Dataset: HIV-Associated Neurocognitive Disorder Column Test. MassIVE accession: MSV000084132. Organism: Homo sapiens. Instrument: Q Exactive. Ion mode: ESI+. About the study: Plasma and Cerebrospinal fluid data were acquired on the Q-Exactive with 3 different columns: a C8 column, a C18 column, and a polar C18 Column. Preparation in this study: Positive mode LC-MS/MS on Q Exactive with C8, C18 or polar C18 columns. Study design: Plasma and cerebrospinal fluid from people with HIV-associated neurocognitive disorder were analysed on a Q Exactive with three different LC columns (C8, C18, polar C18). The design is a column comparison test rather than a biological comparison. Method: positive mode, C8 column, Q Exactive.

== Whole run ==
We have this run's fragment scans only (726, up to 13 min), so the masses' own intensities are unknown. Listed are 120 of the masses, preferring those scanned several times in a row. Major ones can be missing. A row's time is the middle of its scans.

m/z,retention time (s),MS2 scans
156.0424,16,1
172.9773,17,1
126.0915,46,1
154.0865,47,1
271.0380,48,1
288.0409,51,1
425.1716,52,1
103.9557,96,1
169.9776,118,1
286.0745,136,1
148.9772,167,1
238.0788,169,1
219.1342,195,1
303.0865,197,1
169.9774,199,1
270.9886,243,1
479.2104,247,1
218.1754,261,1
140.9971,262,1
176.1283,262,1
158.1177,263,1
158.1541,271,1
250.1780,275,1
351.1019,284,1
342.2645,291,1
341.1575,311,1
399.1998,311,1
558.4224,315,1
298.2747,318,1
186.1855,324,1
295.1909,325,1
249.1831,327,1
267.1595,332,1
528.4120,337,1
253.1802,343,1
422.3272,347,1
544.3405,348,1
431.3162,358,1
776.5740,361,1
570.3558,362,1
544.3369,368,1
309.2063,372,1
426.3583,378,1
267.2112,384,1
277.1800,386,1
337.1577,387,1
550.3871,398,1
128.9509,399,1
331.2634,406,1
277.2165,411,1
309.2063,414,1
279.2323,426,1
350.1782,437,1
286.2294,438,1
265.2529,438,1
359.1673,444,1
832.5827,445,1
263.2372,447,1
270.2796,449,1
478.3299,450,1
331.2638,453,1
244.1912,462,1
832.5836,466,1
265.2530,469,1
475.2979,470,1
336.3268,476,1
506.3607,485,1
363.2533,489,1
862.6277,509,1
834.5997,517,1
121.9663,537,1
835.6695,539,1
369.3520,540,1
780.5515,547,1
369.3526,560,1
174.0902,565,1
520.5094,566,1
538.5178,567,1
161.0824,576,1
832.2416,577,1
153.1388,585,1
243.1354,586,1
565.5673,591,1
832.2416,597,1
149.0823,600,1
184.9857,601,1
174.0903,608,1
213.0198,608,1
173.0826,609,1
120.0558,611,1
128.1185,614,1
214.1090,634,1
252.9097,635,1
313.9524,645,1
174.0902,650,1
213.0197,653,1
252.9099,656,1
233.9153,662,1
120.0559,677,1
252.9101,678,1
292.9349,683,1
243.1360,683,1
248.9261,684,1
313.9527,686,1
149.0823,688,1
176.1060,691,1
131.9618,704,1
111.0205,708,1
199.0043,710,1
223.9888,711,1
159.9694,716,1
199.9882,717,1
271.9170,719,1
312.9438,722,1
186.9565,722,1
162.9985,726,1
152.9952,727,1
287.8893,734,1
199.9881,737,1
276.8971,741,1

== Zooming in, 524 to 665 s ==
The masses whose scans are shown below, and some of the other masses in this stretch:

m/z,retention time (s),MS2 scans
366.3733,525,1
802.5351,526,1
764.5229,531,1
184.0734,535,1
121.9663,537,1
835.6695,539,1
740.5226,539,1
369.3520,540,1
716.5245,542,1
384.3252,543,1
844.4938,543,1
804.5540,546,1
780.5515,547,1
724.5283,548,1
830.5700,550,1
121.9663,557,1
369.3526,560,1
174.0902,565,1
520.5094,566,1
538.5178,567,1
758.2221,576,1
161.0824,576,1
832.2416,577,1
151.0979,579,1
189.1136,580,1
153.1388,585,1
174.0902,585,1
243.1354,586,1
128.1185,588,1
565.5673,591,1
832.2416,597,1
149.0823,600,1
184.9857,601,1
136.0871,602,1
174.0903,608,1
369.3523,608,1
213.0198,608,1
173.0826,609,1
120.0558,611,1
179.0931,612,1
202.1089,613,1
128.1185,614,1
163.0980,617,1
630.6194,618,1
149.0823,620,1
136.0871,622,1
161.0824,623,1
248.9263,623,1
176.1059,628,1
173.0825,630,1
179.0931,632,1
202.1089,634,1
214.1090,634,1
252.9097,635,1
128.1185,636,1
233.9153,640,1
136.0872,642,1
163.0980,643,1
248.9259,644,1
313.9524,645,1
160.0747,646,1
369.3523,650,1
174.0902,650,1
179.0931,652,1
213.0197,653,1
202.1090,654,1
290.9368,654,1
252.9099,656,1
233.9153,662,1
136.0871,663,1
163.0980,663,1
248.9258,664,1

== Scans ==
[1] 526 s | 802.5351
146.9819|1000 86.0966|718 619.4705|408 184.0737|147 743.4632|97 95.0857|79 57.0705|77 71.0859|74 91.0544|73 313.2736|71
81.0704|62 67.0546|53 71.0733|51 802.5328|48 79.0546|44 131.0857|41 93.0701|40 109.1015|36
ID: Lipid PC 36:5 (C44H78NO8P, [M+Na]+); chains and positions are not fixed.
Annotated peaks:
57.0705 C4H9+
67.0546 C5H7+
71.0859 C5H11+
79.0546 C6H7+
81.0704 C6H9+
86.0966 C5H12N+
91.0544 C7H7+
93.0701 C7H9+
95.0857 C7H11+
131.0857 C10H11+
146.9819 C2H5NaO4P+
313.2736 C19H37O3+
743.4632 C41H69NaO8P+ loss of C3H9N
802.5328 precursor

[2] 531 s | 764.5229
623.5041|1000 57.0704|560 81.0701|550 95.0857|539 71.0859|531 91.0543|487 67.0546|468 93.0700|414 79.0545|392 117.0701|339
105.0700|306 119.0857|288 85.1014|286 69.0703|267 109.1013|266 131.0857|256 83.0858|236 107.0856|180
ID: Composition C43H75NO8P+; not identified further. Likely class: Glycerophospholipids.
Annotated peaks:
57.0704 C4H9+
67.0546 C5H7+
69.0703 C5H9+
71.0859 C5H11+
79.0545 C6H7+
81.0701 C6H9+
83.0858 C6H11+
85.1014 C6H13+
91.0543 C7H7+
93.0700 C7H9+
95.0857 C7H11+
105.0700 C8H9+
107.0856 C8H11+
109.1013 C8H13+
117.0701 C9H9+
119.0857 C9H11+
131.0857 C10H11+
623.5041 C41H67O4+ loss of C2H8NO4P

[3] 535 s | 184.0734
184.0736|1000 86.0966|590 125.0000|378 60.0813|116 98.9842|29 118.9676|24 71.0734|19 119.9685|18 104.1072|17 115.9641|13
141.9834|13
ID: Composition C5H15NO4P+; not identified further. May be an in-source fragment.
Annotated peaks:
60.0813 C3H10N+ loss of C2H5O4P
86.0966 C5H12N+ loss of H3PO4
98.9842 H4O4P+ loss of C5H11N
125.0000 C2H6O4P+ loss of C3H9N
184.0736 precursor

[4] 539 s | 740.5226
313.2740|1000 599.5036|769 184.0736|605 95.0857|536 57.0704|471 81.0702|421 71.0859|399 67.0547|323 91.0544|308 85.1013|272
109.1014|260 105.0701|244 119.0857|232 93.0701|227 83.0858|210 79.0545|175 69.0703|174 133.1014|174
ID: Composition C41H75NO8P+; not identified further. Likely class: Glycerophospholipids.
Annotated peaks:
57.0704 C4H9+
67.0547 C5H7+
69.0703 C5H9+
71.0859 C5H11+
79.0545 C6H7+
81.0702 C6H9+
83.0858 C6H11+
85.1013 C6H13+
91.0544 C7H7+
93.0701 C7H9+
95.0857 C7H11+
105.0701 C8H9+
109.1014 C8H13+
119.0857 C9H11+
133.1014 C10H13+
184.0736 C5H15NO4P+
313.2740 C19H37O3+
599.5036 C39H67O4+ loss of C2H8NO4P

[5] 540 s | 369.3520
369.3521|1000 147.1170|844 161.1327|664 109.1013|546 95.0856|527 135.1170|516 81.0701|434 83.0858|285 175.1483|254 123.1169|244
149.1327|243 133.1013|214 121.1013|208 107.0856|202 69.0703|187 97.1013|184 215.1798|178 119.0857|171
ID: Composition C27H45+; not identified further. Likely class: Steroids and steroid derivatives.
Annotated peaks:
69.0703 C5H9+
81.0701 C6H9+
83.0858 C6H11+
95.0856 C7H11+
97.1013 C7H13+
107.0856 C8H11+
109.1013 C8H13+
119.0857 C9H11+
121.1013 C9H13+
123.1169 C9H15+
133.1013 C10H13+
135.1170 C10H15+
147.1170 C11H15+
149.1327 C11H17+
161.1327 C12H17+
175.1483 C13H19+ loss of C14H26
215.1798 C16H23+ loss of C11H22
369.3521 precursor

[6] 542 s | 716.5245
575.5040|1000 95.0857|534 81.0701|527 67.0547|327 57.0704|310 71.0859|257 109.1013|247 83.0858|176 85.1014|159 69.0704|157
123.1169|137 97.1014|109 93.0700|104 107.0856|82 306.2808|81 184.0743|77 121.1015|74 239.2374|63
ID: Composition C39H75NO8P+; not identified further. Likely class: Glycerophospholipids.
Annotated peaks:
57.0704 C4H9+
67.0547 C5H7+
69.0704 C5H9+
71.0859 C5H11+
81.0701 C6H9+
83.0858 C6H11+
85.1014 C6H13+
93.0700 C7H9+
95.0857 C7H11+
97.1014 C7H13+
107.0856 C8H11+
109.1013 C8H13+
121.1015 C9H13+
123.1169 C9H15+
184.0743 C5H15NO4P+
239.2374 C16H31O+
575.5040 C37H67O4+ loss of C2H8NO4P

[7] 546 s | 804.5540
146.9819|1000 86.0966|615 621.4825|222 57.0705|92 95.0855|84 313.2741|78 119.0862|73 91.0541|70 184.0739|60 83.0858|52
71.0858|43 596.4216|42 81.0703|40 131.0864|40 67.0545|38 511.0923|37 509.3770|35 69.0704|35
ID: C44H80NNaO8P+; most likely C44H80NO8P as [M+Na]+. No structure assigned. Likely class: Glycerophospholipids.
Annotated peaks:
57.0705 C4H9+
71.0858 C5H11+
81.0703 C6H9+
83.0858 C6H11+
86.0966 C5H12N+
91.0541 C7H7+
95.0855 C7H11+
119.0862 C9H11+
131.0864 C10H11+
146.9819 C2H5NaO4P+
313.2741 C19H37O3+
596.4216 C35H60NNaO3P+

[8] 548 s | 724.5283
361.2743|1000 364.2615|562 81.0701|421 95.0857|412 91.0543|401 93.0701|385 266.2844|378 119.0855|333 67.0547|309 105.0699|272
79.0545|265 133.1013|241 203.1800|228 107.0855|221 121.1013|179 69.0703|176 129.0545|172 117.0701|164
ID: Composition C41H75NO7P+; not identified further. Likely class: Glycerophospholipids.
Annotated peaks:
67.0547 C5H7+
69.0703 C5H9+
79.0545 C6H7+
81.0701 C6H9+
91.0543 C7H7+
93.0701 C7H9+
95.0857 C7H11+
105.0699 C8H9+
107.0855 C8H11+
117.0701 C9H9+
119.0855 C9H11+
121.1013 C9H13+
129.0545 C6H9O3+
133.1013 C10H13+
203.1800 C15H23+
266.2844 C18H36N+
361.2743 C23H37O3+
364.2615 C18H39NO4P+

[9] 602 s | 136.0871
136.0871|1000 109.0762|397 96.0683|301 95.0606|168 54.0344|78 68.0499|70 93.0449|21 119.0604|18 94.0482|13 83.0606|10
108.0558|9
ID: Composition C7H10N3+; not identified further.
Annotated peaks:
54.0344 C3H4N+ loss of C4H6N2
68.0499 C4H6N+ loss of C3H4N2
93.0449 C5H5N2+ loss of C2H5N
95.0606 C5H7N2+ loss of C2H3N
109.0762 C6H9N2+ loss of HCN
119.0604 C7H7N2+ loss of NH3
136.0871 precursor

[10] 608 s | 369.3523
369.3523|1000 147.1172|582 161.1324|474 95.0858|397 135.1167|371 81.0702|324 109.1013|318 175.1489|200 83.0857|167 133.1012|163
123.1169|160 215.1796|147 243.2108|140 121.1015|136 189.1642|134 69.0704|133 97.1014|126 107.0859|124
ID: Composition C27H45+; not identified further. Likely class: Steroids and steroid derivatives.
Annotated peaks:
69.0704 C5H9+
81.0702 C6H9+
83.0857 C6H11+
95.0858 C7H11+
97.1014 C7H13+
107.0859 C8H11+
109.1013 C8H13+
121.1015 C9H13+
123.1169 C9H15+
133.1012 C10H13+
135.1167 C10H15+
147.1172 C11H15+
161.1324 C12H17+
175.1489 C13H19+ loss of C14H26
189.1642 C14H21+ loss of C13H24
215.1796 C16H23+ loss of C11H22
243.2108 C18H27+ loss of C9H18
369.3523 precursor

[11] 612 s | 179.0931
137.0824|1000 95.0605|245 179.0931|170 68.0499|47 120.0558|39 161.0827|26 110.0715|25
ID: Composition C8H11N4O+; not identified further.
Annotated peaks:
68.0499 C4H6N+ loss of C4H5N3O
95.0605 C5H7N2+ loss of C3H4N2O
137.0824 C6H9N4+ loss of C2H2O
179.0931 precursor

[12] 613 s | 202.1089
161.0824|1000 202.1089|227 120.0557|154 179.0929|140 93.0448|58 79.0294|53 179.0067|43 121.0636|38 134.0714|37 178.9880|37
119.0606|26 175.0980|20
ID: Composition C10H12N5+; not identified further.
Annotated peaks:
79.0294 C4H3N2+ loss of C6H9N3
93.0448 C5H5N2+ loss of C5H7N3
120.0557 C6H6N3+ loss of C4H6N2
161.0824 C8H9N4+ loss of C2H3N
202.1089 precursor

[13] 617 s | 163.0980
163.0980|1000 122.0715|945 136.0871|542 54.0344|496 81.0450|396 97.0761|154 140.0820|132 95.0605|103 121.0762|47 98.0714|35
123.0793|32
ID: Composition C8H11N4+; not identified further.
Annotated peaks:
54.0344 C3H4N+ loss of C5H7N3
81.0450 C4H5N2+ loss of C4H6N2
95.0605 C5H7N2+ loss of C3H4N2
97.0761 C5H9N2+ loss of C3H2N2
121.0762 C7H9N2+ loss of CH2N2
122.0715 C6H8N3+ loss of C2H3N
136.0871 C7H10N3+ loss of HCN
163.0980 precursor

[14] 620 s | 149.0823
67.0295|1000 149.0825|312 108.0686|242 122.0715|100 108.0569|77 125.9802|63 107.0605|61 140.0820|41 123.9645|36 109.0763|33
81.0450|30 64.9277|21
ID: Composition C7H9N4+; not identified further.
Annotated peaks:
67.0295 C3H3N2+ loss of C4H6N2
107.0605 C6H7N2+ loss of CH2N2
108.0686 C6H8N2+•
122.0715 C6H8N3+ loss of HCN
149.0825 precursor

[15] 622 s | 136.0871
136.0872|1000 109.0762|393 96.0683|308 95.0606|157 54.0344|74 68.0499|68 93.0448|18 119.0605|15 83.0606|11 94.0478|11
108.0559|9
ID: Composition C7H10N3+; not identified further.
Annotated peaks:
54.0344 C3H4N+ loss of C4H6N2
68.0499 C4H6N+ loss of C3H4N2
93.0448 C5H5N2+ loss of C2H5N
95.0606 C5H7N2+ loss of C2H3N
109.0762 C6H9N2+ loss of HCN
136.0872 precursor

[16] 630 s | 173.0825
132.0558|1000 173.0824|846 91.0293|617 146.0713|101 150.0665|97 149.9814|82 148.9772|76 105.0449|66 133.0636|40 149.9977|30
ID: Composition C9H9N4+; not identified further.
Annotated peaks:
91.0293 C5H3N2+ loss of C4H6N2
105.0449 C6H5N2+ loss of C3H4N2
132.0558 C7H6N3+ loss of C2H3N
146.0713 C8H8N3+ loss of HCN
173.0824 precursor

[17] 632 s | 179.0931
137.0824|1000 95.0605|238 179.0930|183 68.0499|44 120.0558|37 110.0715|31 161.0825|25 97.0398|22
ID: Composition C8H11N4O+; not identified further.
Annotated peaks:
68.0499 C4H6N+ loss of C4H5N3O
95.0605 C5H7N2+ loss of C3H4N2O
137.0824 C6H9N4+ loss of C2H2O
179.0930 precursor

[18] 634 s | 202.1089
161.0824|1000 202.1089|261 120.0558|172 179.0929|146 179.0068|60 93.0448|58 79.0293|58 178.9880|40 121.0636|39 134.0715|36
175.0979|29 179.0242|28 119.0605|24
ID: Composition C10H12N5+; not identified further.
Annotated peaks:
79.0293 C4H3N2+ loss of C6H9N3
93.0448 C5H5N2+ loss of C5H7N3
120.0558 C6H6N3+ loss of C4H6N2
161.0824 C8H9N4+ loss of C2H3N
202.1089 precursor

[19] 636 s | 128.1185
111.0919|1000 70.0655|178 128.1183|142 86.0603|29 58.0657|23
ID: Composition C6H14N3+; not identified further.
Possible structures for C6H13N3 [M+H]+ (probability):
(2-methyl-1,4,5,6-tetrahydropyrimidin-6-yl)methanamine, CC1=NCCC(CN)N1: 13%
3-(3-aminopropylamino)propanenitrile, N#CCCNCCCN: 6%
not listed: 81%
Annotated peaks:
70.0655 C4H8N+ loss of C2H6N2
111.0919 C6H11N2+ loss of NH3
128.1183 precursor

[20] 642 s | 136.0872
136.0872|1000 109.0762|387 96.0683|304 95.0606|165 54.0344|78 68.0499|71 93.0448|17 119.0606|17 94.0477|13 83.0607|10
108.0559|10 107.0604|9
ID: Composition C7H10N3+; not identified further.
Annotated peaks:
54.0344 C3H4N+ loss of C4H6N2
68.0499 C4H6N+ loss of C3H4N2
93.0448 C5H5N2+ loss of C2H5N
95.0606 C5H7N2+ loss of C2H3N
109.0762 C6H9N2+ loss of HCN
119.0606 C7H7N2+ loss of NH3
136.0872 precursor

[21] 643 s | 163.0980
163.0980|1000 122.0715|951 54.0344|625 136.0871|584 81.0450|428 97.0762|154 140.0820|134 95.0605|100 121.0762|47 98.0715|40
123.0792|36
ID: Composition C8H11N4+; not identified further.
Annotated peaks:
54.0344 C3H4N+ loss of C5H7N3
81.0450 C4H5N2+ loss of C4H6N2
95.0605 C5H7N2+ loss of C3H4N2
97.0762 C5H9N2+ loss of C3H2N2
98.0715 C4H8N3+ loss of C4H3N
121.0762 C7H9N2+ loss of CH2N2
122.0715 C6H8N3+ loss of C2H3N
136.0871 C7H10N3+ loss of HCN
163.0980 precursor

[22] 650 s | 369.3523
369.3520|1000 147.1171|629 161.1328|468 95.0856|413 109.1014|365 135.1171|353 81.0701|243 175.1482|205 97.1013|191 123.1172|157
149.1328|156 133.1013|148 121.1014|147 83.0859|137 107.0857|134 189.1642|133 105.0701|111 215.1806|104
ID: Composition C27H45+; not identified further. Likely class: Steroids and steroid derivatives.
Annotated peaks:
81.0701 C6H9+
83.0859 C6H11+
95.0856 C7H11+
97.1013 C7H13+
105.0701 C8H9+
107.0857 C8H11+
109.1014 C8H13+
121.1014 C9H13+
123.1172 C9H15+
133.1013 C10H13+
135.1171 C10H15+
147.1171 C11H15+
149.1328 C11H17+
161.1328 C12H17+
175.1482 C13H19+ loss of C14H26
189.1642 C14H21+ loss of C13H24
215.1806 C16H23+ loss of C11H22
369.3520 precursor

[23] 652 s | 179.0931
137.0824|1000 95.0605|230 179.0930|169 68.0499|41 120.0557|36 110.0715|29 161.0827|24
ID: Composition C8H11N4O+; not identified further.
Annotated peaks:
68.0499 C4H6N+ loss of C4H5N3O
95.0605 C5H7N2+ loss of C3H4N2O
137.0824 C6H9N4+ loss of C2H2O
179.0930 precursor

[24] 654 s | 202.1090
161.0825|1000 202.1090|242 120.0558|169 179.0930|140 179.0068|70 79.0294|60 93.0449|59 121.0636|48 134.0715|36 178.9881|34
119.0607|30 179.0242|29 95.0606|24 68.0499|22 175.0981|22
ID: Composition C10H12N5+; not identified further.
Annotated peaks:
79.0294 C4H3N2+ loss of C6H9N3
93.0449 C5H5N2+ loss of C5H7N3
120.0558 C6H6N3+ loss of C4H6N2
161.0825 C8H9N4+ loss of C2H3N
202.1090 precursor

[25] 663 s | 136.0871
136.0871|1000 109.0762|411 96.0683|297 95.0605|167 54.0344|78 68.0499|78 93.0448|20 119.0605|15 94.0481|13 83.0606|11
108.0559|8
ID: Composition C7H10N3+; not identified further.
Annotated peaks:
54.0344 C3H4N+ loss of C4H6N2
68.0499 C4H6N+ loss of C3H4N2
93.0448 C5H5N2+ loss of C2H5N
95.0605 C5H7N2+ loss of C2H3N
109.0762 C6H9N2+ loss of HCN
136.0871 precursor

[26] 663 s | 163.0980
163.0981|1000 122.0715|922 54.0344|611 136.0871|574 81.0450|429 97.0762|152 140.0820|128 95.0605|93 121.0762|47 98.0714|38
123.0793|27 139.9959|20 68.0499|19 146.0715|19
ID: Composition C8H11N4+; not identified further.
Annotated peaks:
54.0344 C3H4N+ loss of C5H7N3
81.0450 C4H5N2+ loss of C4H6N2
95.0605 C5H7N2+ loss of C3H4N2
97.0762 C5H9N2+ loss of C3H2N2
98.0714 C4H8N3+ loss of C4H3N
121.0762 C7H9N2+ loss of CH2N2
122.0715 C6H8N3+ loss of C2H3N
136.0871 C7H10N3+ loss of HCN
163.0981 precursor

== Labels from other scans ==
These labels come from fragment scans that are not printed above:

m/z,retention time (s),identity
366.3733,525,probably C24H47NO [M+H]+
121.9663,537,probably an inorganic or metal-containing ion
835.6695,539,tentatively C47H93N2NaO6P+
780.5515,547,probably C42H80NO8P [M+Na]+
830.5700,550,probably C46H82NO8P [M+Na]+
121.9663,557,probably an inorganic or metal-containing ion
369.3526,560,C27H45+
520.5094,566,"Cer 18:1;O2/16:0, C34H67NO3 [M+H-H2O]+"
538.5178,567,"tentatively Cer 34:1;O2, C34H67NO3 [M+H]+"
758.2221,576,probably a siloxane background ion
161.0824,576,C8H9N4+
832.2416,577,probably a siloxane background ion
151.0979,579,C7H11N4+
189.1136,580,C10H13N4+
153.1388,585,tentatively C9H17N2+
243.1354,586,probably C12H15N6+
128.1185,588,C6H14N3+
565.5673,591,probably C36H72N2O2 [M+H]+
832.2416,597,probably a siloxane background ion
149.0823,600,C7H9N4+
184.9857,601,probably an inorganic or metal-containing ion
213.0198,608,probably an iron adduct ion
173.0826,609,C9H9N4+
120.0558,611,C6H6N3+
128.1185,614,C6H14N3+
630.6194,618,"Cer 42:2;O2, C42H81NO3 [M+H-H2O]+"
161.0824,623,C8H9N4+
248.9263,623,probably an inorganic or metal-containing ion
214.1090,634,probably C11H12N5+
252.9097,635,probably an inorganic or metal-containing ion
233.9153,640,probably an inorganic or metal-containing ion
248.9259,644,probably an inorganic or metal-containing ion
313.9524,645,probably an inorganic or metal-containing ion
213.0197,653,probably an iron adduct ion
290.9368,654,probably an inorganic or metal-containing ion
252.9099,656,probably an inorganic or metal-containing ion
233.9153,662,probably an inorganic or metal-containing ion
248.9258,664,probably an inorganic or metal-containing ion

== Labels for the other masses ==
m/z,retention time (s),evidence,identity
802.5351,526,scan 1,"PC 36:5, C44H78NO8P [M+Na]+"
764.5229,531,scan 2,C43H75NO8P+
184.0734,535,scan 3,C5H15NO4P+
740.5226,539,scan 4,C41H75NO8P+
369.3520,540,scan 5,C27H45+
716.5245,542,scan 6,C39H75NO8P+
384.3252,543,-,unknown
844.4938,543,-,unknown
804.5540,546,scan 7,probably C44H80NO8P [M+Na]+
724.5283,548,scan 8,C41H75NO7P+
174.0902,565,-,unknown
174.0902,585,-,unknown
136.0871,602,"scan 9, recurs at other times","C7H10N3+ (perhaps background, or a peak's tail)"
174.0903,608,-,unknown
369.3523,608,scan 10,C27H45+
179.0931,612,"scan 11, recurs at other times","C8H11N4O+ (perhaps background, or a peak's tail)"
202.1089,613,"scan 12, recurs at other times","C10H12N5+ (perhaps background, or a peak's tail)"
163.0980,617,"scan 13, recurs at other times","C8H11N4+ (perhaps background, or a peak's tail)"
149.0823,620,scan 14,C7H9N4+
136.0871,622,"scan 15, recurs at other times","C7H10N3+ (perhaps background, or a peak's tail)"
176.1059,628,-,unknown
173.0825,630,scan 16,C9H9N4+
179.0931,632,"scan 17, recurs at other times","C8H11N4O+ (perhaps background, or a peak's tail)"
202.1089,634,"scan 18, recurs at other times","C10H12N5+ (perhaps background, or a peak's tail)"
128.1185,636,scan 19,C6H14N3+
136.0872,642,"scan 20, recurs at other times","C7H10N3+ (perhaps background, or a peak's tail)"
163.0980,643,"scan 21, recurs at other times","C8H11N4+ (perhaps background, or a peak's tail)"
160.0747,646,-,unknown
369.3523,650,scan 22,C27H45+
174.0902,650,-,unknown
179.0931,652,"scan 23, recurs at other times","C8H11N4O+ (perhaps background, or a peak's tail)"
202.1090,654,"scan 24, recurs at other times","C10H12N5+ (perhaps background, or a peak's tail)"
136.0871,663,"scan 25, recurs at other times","C7H10N3+ (perhaps background, or a peak's tail)"
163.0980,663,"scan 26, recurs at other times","C8H11N4+ (perhaps background, or a peak's tail)"